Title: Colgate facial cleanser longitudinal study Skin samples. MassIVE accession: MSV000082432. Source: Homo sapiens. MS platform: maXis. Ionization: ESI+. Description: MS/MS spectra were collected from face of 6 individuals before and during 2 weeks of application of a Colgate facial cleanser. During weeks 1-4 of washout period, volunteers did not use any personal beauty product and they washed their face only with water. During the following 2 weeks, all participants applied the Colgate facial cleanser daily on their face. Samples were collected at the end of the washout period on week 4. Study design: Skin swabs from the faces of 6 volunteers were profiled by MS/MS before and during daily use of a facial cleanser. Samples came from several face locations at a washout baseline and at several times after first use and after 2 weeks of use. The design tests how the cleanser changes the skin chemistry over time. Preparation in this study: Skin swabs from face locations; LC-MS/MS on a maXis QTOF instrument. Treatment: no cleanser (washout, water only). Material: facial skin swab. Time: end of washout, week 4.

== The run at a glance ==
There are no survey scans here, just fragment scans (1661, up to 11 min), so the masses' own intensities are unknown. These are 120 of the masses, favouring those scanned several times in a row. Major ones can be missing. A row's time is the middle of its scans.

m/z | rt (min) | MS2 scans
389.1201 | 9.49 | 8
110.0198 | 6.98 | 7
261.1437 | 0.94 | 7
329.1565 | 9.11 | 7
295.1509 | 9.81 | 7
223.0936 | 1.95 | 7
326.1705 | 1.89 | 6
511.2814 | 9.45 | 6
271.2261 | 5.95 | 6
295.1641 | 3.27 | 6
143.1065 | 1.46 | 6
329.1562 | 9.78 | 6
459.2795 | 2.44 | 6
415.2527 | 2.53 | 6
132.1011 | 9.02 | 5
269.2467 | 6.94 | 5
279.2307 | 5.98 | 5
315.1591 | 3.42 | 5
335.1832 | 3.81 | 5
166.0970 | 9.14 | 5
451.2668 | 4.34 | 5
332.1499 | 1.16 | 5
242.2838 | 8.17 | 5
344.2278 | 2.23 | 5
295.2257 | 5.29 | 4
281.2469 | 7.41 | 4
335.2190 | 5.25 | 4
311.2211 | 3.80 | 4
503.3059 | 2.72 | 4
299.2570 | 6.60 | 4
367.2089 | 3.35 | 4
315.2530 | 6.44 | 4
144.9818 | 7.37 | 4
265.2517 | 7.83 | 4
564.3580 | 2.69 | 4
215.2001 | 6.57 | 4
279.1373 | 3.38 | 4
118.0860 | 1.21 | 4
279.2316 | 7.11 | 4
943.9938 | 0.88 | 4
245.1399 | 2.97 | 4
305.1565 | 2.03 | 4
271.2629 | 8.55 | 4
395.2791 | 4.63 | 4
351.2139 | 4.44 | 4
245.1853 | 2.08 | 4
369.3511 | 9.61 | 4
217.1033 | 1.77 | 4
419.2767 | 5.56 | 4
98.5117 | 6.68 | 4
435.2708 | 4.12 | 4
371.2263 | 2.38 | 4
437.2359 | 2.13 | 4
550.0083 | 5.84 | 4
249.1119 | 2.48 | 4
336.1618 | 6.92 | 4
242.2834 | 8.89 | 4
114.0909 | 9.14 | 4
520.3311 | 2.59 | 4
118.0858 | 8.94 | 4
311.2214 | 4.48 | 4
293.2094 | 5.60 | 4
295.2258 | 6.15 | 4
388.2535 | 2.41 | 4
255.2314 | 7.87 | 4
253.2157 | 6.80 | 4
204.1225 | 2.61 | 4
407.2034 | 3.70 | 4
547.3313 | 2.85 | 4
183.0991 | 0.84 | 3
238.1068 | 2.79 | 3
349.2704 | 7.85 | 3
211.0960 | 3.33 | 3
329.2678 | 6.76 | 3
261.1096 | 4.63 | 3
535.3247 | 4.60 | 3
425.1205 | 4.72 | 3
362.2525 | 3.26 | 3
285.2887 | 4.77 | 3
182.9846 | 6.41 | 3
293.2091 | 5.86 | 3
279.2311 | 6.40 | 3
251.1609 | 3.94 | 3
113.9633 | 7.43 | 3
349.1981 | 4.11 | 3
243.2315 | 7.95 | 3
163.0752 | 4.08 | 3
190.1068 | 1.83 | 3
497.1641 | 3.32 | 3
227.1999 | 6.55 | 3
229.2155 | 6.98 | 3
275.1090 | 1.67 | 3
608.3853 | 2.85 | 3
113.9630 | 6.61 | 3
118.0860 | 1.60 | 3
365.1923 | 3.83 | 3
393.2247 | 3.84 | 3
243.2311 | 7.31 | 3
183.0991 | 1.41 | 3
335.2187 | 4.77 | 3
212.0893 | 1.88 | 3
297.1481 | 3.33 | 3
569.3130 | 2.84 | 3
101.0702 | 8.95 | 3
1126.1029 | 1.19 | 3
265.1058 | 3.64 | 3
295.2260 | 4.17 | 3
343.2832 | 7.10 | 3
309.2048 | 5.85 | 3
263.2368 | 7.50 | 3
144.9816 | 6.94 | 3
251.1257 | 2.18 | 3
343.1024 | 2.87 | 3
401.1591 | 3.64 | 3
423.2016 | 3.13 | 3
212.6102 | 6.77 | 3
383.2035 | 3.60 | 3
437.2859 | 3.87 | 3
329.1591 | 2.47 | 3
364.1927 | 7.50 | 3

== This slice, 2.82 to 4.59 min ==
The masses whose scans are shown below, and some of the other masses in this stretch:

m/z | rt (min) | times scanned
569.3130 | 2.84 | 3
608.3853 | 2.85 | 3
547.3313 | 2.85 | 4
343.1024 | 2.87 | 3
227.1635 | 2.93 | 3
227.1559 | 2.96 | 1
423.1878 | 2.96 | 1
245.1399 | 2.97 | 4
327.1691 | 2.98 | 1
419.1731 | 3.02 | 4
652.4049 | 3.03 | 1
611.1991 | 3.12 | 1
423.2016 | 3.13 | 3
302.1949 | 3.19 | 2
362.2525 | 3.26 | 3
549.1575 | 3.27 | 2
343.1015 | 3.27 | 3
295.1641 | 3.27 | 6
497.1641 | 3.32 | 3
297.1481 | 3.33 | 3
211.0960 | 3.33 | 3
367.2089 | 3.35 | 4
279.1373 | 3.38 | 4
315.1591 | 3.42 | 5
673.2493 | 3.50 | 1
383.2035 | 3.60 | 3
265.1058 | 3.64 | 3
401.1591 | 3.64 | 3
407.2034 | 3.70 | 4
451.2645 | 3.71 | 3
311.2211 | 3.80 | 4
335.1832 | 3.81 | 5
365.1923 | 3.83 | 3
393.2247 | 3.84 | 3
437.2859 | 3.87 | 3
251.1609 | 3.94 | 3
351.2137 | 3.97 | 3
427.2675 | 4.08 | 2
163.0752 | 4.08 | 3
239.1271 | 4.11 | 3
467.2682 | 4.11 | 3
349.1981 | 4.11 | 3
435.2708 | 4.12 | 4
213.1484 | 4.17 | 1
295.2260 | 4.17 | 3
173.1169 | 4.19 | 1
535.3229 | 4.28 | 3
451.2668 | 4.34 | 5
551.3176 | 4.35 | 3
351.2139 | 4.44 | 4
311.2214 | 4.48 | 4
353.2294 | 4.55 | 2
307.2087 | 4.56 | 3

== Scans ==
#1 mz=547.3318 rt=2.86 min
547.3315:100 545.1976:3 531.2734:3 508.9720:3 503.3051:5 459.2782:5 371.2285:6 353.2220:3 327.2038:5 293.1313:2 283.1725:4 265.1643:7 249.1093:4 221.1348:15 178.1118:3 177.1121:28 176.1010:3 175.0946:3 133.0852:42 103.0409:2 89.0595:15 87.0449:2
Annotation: Ion formula C24H51O13+; adduct and structure open. Likely class: Organooxygen compounds.
Annotated peaks:
- 547.3315 C24H51O13+ (precursor)
- 503.3051 C22H47O12+ (loss of C2H4O)
- 459.2782 C20H43O11+ (loss of C4H8O2)
- 371.2285 C16H35O9+
- 283.1725 C12H27O7+
- 265.1643 C12H25O6+
- 177.1121 C8H17O4+
- 133.0852 C6H13O3+
- 89.0595 C4H9O2+
- 87.0449 C4H7O2+

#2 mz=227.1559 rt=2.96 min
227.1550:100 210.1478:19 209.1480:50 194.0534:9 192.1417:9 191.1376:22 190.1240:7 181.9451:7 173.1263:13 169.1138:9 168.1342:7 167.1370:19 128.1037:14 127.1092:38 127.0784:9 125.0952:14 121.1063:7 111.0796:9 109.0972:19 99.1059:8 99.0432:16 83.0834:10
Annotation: No confident formula. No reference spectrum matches.

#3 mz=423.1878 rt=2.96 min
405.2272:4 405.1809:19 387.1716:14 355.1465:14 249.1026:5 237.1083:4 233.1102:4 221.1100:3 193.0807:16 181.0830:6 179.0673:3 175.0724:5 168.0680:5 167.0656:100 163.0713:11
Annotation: Candidate ion formulas, none certain: C24H27N2O5+, score 0.15. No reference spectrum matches.

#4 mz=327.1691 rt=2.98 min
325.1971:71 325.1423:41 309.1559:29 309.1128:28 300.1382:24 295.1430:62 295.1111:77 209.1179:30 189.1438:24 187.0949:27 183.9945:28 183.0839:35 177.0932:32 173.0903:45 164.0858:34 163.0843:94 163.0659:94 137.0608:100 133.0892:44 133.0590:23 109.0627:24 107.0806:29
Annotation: Tentative composition C19H23N2O3+. Some main peaks are unassigned, so the spectrum may be mixed.

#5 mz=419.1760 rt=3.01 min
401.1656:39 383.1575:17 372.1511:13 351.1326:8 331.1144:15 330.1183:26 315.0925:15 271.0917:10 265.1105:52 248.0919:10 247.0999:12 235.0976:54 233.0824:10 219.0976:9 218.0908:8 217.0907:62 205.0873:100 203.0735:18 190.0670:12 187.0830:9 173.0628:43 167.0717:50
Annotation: Formula only (level 4): C22H24F2N2O4, [M+H]+.
Annotated peaks:
- 401.1656 C22H23F2N2O3+ (loss of H2O)
- 383.1575 C22H21F2N2O2+ (loss of 2 H2O)
- 351.1326 C21H17F2N2O+
- 331.1144 C19H17F2O3+ (loss of C3H8N2O)
- 315.0925 C17H13F2N2O2+
- 248.0919 C13H14NO4+
- 235.0976 C13H15O4+
- 173.0628 C5H11F2O4+
- 167.0717 C6H12FO4+

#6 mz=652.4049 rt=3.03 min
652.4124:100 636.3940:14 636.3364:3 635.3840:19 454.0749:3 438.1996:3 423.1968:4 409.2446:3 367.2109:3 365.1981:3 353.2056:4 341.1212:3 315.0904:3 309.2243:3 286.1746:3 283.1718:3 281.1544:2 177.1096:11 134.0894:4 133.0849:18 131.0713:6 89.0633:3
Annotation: Ion formula C28H62NO15+; adduct and structure open. A better scan would help confirm this.

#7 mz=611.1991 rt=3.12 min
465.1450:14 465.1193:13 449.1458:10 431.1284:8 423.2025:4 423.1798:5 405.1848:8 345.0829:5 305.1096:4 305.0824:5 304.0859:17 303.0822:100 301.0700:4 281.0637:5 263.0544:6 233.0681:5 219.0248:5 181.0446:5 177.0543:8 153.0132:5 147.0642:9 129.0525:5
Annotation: [M+H]+ of C28H34O15: Hesperidin, COc1ccc(C2CC(=O)c3c(O)cc(OC4OC(COC5OC(C)C(O)C(O)C5O)C(O)C(O)C4O)cc3O2)cc1O, or an isomer much like it.
Annotated peaks:
- 465.1193 C25H21O9+
- 449.1458 C22H25O10+
- 423.2025 C22H31O8+
- 423.1798 C25H27O6+
- 345.0829 C14H17O10+
- 305.1096 C9H21O11+
- 305.0824 C19H13O4+
- 301.0700 C16H13O6+
- 281.0637 C13H13O7+
- 263.0544 C13H11O6+
- 177.0543 C10H9O3+
- 147.0642 C6H11O4+
Possible structures for C28H34O15 [M+H]+ (probability):
- 27% Hesperidin, COc1ccc(C2CC(=O)c3c(O)cc(OC4OC(COC5OC(C)C(O)C(O)C5O)C(O)C(O)C4O)cc3O2)cc1O
- 6% Neohesperidin, COc1ccc(C2CC(=O)c3c(O)cc(OC4OC(CO)C(O)C(O)C4OC4OC(C)C(O)C(O)C4O)cc3O2)cc1O
- 4% Clematin, COc1cc(C2CC(=O)c3c(O)cc(OC4OC(COC5OC(C)C(O)C(O)C5O)C(O)C(O)C4O)cc3O2)ccc1O
- 4% COc1ccc(C=CC(=O)c2c(O)cc(OC3OC(CO)C(O)C(O)C3OC3OC(C)C(O)C(O)C3O)cc2O)cc1O
- 3% COc1ccc(C2CC(=O)c3c(O)cc(OC4OC(CO)C(OC5OC(C)C(O)C(O)C5O)C(O)C4O)cc3O2)cc1O
- 56% not listed

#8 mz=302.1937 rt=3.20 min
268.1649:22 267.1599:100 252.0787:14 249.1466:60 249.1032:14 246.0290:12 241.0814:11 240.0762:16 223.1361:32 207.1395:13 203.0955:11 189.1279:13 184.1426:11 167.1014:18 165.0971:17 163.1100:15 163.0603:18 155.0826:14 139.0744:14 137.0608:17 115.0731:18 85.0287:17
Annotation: Tentative composition C15H28NO5+. A better scan would help confirm this.

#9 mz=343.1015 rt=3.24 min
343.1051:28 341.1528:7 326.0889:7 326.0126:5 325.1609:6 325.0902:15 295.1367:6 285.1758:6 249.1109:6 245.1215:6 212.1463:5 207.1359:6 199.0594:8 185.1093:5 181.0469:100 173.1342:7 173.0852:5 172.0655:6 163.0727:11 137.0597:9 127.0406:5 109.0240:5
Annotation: Tentative composition C15H19O9+. A better scan would help confirm this. Some main peaks are unassigned, so the spectrum may be mixed.

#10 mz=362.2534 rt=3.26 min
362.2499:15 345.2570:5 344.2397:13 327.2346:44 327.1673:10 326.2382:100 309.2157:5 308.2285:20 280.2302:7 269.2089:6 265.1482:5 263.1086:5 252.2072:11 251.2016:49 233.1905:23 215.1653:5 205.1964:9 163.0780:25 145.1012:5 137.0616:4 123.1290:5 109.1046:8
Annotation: Ion formula C18H36NO6+; adduct and structure open. A better scan would help confirm this. Some main peaks are unassigned, so the spectrum may be mixed.

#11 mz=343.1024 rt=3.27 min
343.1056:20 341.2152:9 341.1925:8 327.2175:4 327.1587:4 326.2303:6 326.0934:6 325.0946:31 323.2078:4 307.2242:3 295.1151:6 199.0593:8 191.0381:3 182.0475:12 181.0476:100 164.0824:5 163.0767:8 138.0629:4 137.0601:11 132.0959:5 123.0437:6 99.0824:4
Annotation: Tentative composition C15H19O9+. A better scan would help confirm this. Some main peaks are unassigned, so the spectrum may be mixed.

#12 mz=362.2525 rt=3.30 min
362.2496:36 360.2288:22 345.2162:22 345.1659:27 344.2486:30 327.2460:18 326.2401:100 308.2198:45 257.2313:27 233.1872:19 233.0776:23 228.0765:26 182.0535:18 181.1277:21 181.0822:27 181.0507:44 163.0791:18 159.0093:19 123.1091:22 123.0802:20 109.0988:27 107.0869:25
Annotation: Tentative composition C18H36NO6+. A better scan would help confirm this. Some main peaks are unassigned, so the spectrum may be mixed.

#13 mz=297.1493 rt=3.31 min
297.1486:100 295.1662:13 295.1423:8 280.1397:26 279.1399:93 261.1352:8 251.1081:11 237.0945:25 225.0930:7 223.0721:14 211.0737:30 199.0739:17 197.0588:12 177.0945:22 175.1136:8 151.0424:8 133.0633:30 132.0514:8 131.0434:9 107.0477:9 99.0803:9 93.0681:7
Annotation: Tentative composition C19H21O3+.
Annotated peaks:
- 279.1399 C19H19O2+ (loss of H2O)
- 251.1081 C17H15O2+ (loss of C2H6O)
- 211.0737 C14H11O2+ (loss of C5H10O)
- 199.0739 C13H11O2+ (loss of C6H10O)
- 197.0588 C13H9O2+
- 133.0633 C9H9O+
- 107.0477 C7H7O+
- 99.0803 C6H11O+

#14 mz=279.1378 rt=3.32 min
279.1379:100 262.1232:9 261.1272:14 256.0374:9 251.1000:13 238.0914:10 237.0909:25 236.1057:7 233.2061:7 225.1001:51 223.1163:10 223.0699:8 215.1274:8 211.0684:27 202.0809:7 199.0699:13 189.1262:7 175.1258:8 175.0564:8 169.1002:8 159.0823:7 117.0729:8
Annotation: Tentative composition C19H19O2+. A better scan would help confirm this.

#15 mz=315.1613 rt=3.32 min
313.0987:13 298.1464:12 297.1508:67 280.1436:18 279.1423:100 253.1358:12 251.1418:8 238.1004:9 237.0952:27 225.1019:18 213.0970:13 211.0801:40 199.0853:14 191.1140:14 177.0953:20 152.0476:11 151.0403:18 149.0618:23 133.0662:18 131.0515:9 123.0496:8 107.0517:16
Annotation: Tentative composition C16H27O4S+.
Annotated peaks:
- 297.1508 C16H25O3S+ (loss of H2O)
- 279.1423 C16H23O2S+ (loss of 2 H2O)
- 237.0952 C13H17O2S+
- 211.0801 C11H15O2S+
- 177.0953 C8H17O2S+
- 149.0618 C6H13O2S+
- 131.0515 C6H11OS+
- 107.0517 C4H11OS+
Possible structures for C16H26O4S [M+H]+ (probability):
- 10% CCCCCCSCC1C2OC3(C)CC(=O)C1CC3(O)O2
- 90% not listed

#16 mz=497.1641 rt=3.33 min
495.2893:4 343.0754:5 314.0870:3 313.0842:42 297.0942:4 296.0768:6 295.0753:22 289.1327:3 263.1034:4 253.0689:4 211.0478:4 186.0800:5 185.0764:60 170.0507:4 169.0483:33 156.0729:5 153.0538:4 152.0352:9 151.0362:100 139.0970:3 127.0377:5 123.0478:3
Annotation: Ion formula C23H29O12+; adduct and structure open. A better scan would help confirm this. Some main peaks are unassigned, so the spectrum may be mixed.

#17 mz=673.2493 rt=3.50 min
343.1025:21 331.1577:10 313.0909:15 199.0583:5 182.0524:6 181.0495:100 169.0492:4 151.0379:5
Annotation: Ion formula C34H41O14+; adduct and structure open. Likely class: Tannins.
Annotated peaks:
- 343.1025 C15H19O9+
- 331.1577 C12H27O10+
- 313.0909 C14H17O8+
- 199.0583 C9H11O5+
- 181.0495 C9H9O4+
- 169.0492 C8H9O4+
- 151.0379 C8H7O3+

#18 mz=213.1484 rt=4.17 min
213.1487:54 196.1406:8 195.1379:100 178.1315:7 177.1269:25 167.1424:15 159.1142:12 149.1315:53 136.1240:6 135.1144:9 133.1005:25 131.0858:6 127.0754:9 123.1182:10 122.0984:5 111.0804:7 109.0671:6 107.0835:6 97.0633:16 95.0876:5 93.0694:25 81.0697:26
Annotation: Ion formula C12H21O3+; adduct and structure open.
Annotated peaks:
- 213.1487 C12H21O3+ (precursor)
- 195.1379 C12H19O2+ (loss of H2O)
- 177.1269 C12H17O+ (loss of 2 H2O)
- 167.1424 C11H19O+ (loss of CH2O2)
- 149.1315 C11H17+ (loss of CH2O2 + H2O)
- 133.1005 C10H13+
- 131.0858 C10H11+
- 127.0754 C7H11O2+ (loss of C5H10O)
- 111.0804 C7H11O+
- 93.0694 C7H9+
- 81.0697 C6H9+

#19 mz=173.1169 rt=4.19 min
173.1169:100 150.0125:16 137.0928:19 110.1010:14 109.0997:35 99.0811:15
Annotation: C9H17O3+; most likely C9H16O3 as [M+H]+. No structure assigned.
Annotated peaks:
- 173.1169 C9H17O3+ (precursor)
- 109.0997 C8H13+ (loss of CH2O2 + H2O)
- 99.0811 C6H11O+ (loss of C3H6O2)
Possible structures for C9H16O3 [M+H]+ (probability):
- 37% Hexacyclonate, O=C(O)CC1(CO)CCCCC1
- 10% 4-hydroxy-3-methyl-6-propan-2-yloxan-2-one, CC(C)C1CC(O)C(C)C(=O)O1
- 8% CCC1OC(=O)C(C)C(O)C1C
- 4% 5-ethyl-3-(2-hydroxypropyl)oxolan-2-one, CCC1CC(CC(C)O)C(=O)O1
- 41% not listed

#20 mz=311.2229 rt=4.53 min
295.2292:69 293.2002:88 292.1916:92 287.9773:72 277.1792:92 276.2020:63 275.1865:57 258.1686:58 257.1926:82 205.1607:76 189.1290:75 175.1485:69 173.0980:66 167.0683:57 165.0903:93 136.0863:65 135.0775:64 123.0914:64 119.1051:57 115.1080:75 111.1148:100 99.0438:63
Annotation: Ion formula C18H31O4+; adduct and structure open. A better scan would help confirm this. Some main peaks are unassigned, so the spectrum may be mixed.

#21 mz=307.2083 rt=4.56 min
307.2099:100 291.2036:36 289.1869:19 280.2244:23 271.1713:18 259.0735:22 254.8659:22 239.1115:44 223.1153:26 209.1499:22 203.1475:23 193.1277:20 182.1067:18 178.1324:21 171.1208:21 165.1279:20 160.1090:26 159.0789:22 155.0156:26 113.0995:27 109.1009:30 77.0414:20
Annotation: Small ions: 165.1279 C11H17O+, 109.1009 C8H13+. No confident formula. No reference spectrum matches.

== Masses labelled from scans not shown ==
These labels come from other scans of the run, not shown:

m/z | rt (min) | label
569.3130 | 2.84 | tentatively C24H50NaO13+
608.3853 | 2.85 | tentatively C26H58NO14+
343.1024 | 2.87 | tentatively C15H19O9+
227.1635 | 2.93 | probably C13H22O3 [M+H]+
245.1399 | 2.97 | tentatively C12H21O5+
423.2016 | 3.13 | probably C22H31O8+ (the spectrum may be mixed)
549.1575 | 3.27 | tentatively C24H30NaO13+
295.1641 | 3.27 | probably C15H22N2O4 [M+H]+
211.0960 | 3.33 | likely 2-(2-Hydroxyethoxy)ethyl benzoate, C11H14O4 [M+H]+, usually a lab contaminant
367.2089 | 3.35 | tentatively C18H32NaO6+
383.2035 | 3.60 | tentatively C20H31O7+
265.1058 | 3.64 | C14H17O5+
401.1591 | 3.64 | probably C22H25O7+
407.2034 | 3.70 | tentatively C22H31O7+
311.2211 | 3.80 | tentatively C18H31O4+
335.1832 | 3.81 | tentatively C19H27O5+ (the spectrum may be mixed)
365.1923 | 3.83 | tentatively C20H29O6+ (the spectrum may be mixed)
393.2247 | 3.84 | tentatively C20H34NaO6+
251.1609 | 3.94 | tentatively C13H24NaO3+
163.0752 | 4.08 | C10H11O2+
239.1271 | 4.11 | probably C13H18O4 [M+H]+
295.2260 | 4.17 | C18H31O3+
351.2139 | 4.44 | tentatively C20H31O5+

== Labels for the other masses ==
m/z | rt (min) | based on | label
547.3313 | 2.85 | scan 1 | C24H51O13+, in a PEG-type series, so probably a contaminant
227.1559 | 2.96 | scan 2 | no label
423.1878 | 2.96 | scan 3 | no label
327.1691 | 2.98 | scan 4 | tentatively C19H23N2O3+ (the spectrum may be mixed)
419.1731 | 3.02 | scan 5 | probably C22H24F2N2O4 [M+H]+
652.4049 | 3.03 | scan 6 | probably C28H62NO15+
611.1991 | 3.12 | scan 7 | Hesperidin or an isomer, C28H34O15 [M+H]+
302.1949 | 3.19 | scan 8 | tentatively C15H28NO5+
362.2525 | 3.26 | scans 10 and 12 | probably C18H36NO6+ (the spectrum may be mixed)
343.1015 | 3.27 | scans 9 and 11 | tentatively C15H19O9+ (the spectrum may be mixed)
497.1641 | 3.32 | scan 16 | probably C23H29O12+ (the spectrum may be mixed)
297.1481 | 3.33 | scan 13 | tentatively C19H21O3+
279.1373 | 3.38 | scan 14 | tentatively C19H19O2+
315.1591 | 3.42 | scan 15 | tentatively C16H27O4S+
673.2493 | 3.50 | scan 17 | C34H41O14+
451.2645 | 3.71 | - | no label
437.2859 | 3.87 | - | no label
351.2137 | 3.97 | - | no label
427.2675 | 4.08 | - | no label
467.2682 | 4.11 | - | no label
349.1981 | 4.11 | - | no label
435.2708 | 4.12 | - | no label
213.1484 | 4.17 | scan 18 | C12H21O3+
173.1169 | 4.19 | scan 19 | probably C9H16O3 [M+H]+
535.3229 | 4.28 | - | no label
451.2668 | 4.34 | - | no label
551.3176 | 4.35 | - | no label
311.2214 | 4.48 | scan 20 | probably C18H31O4+ (the spectrum may be mixed)
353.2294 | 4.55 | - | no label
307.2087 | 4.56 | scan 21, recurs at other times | no label (perhaps background, or a peak's tail)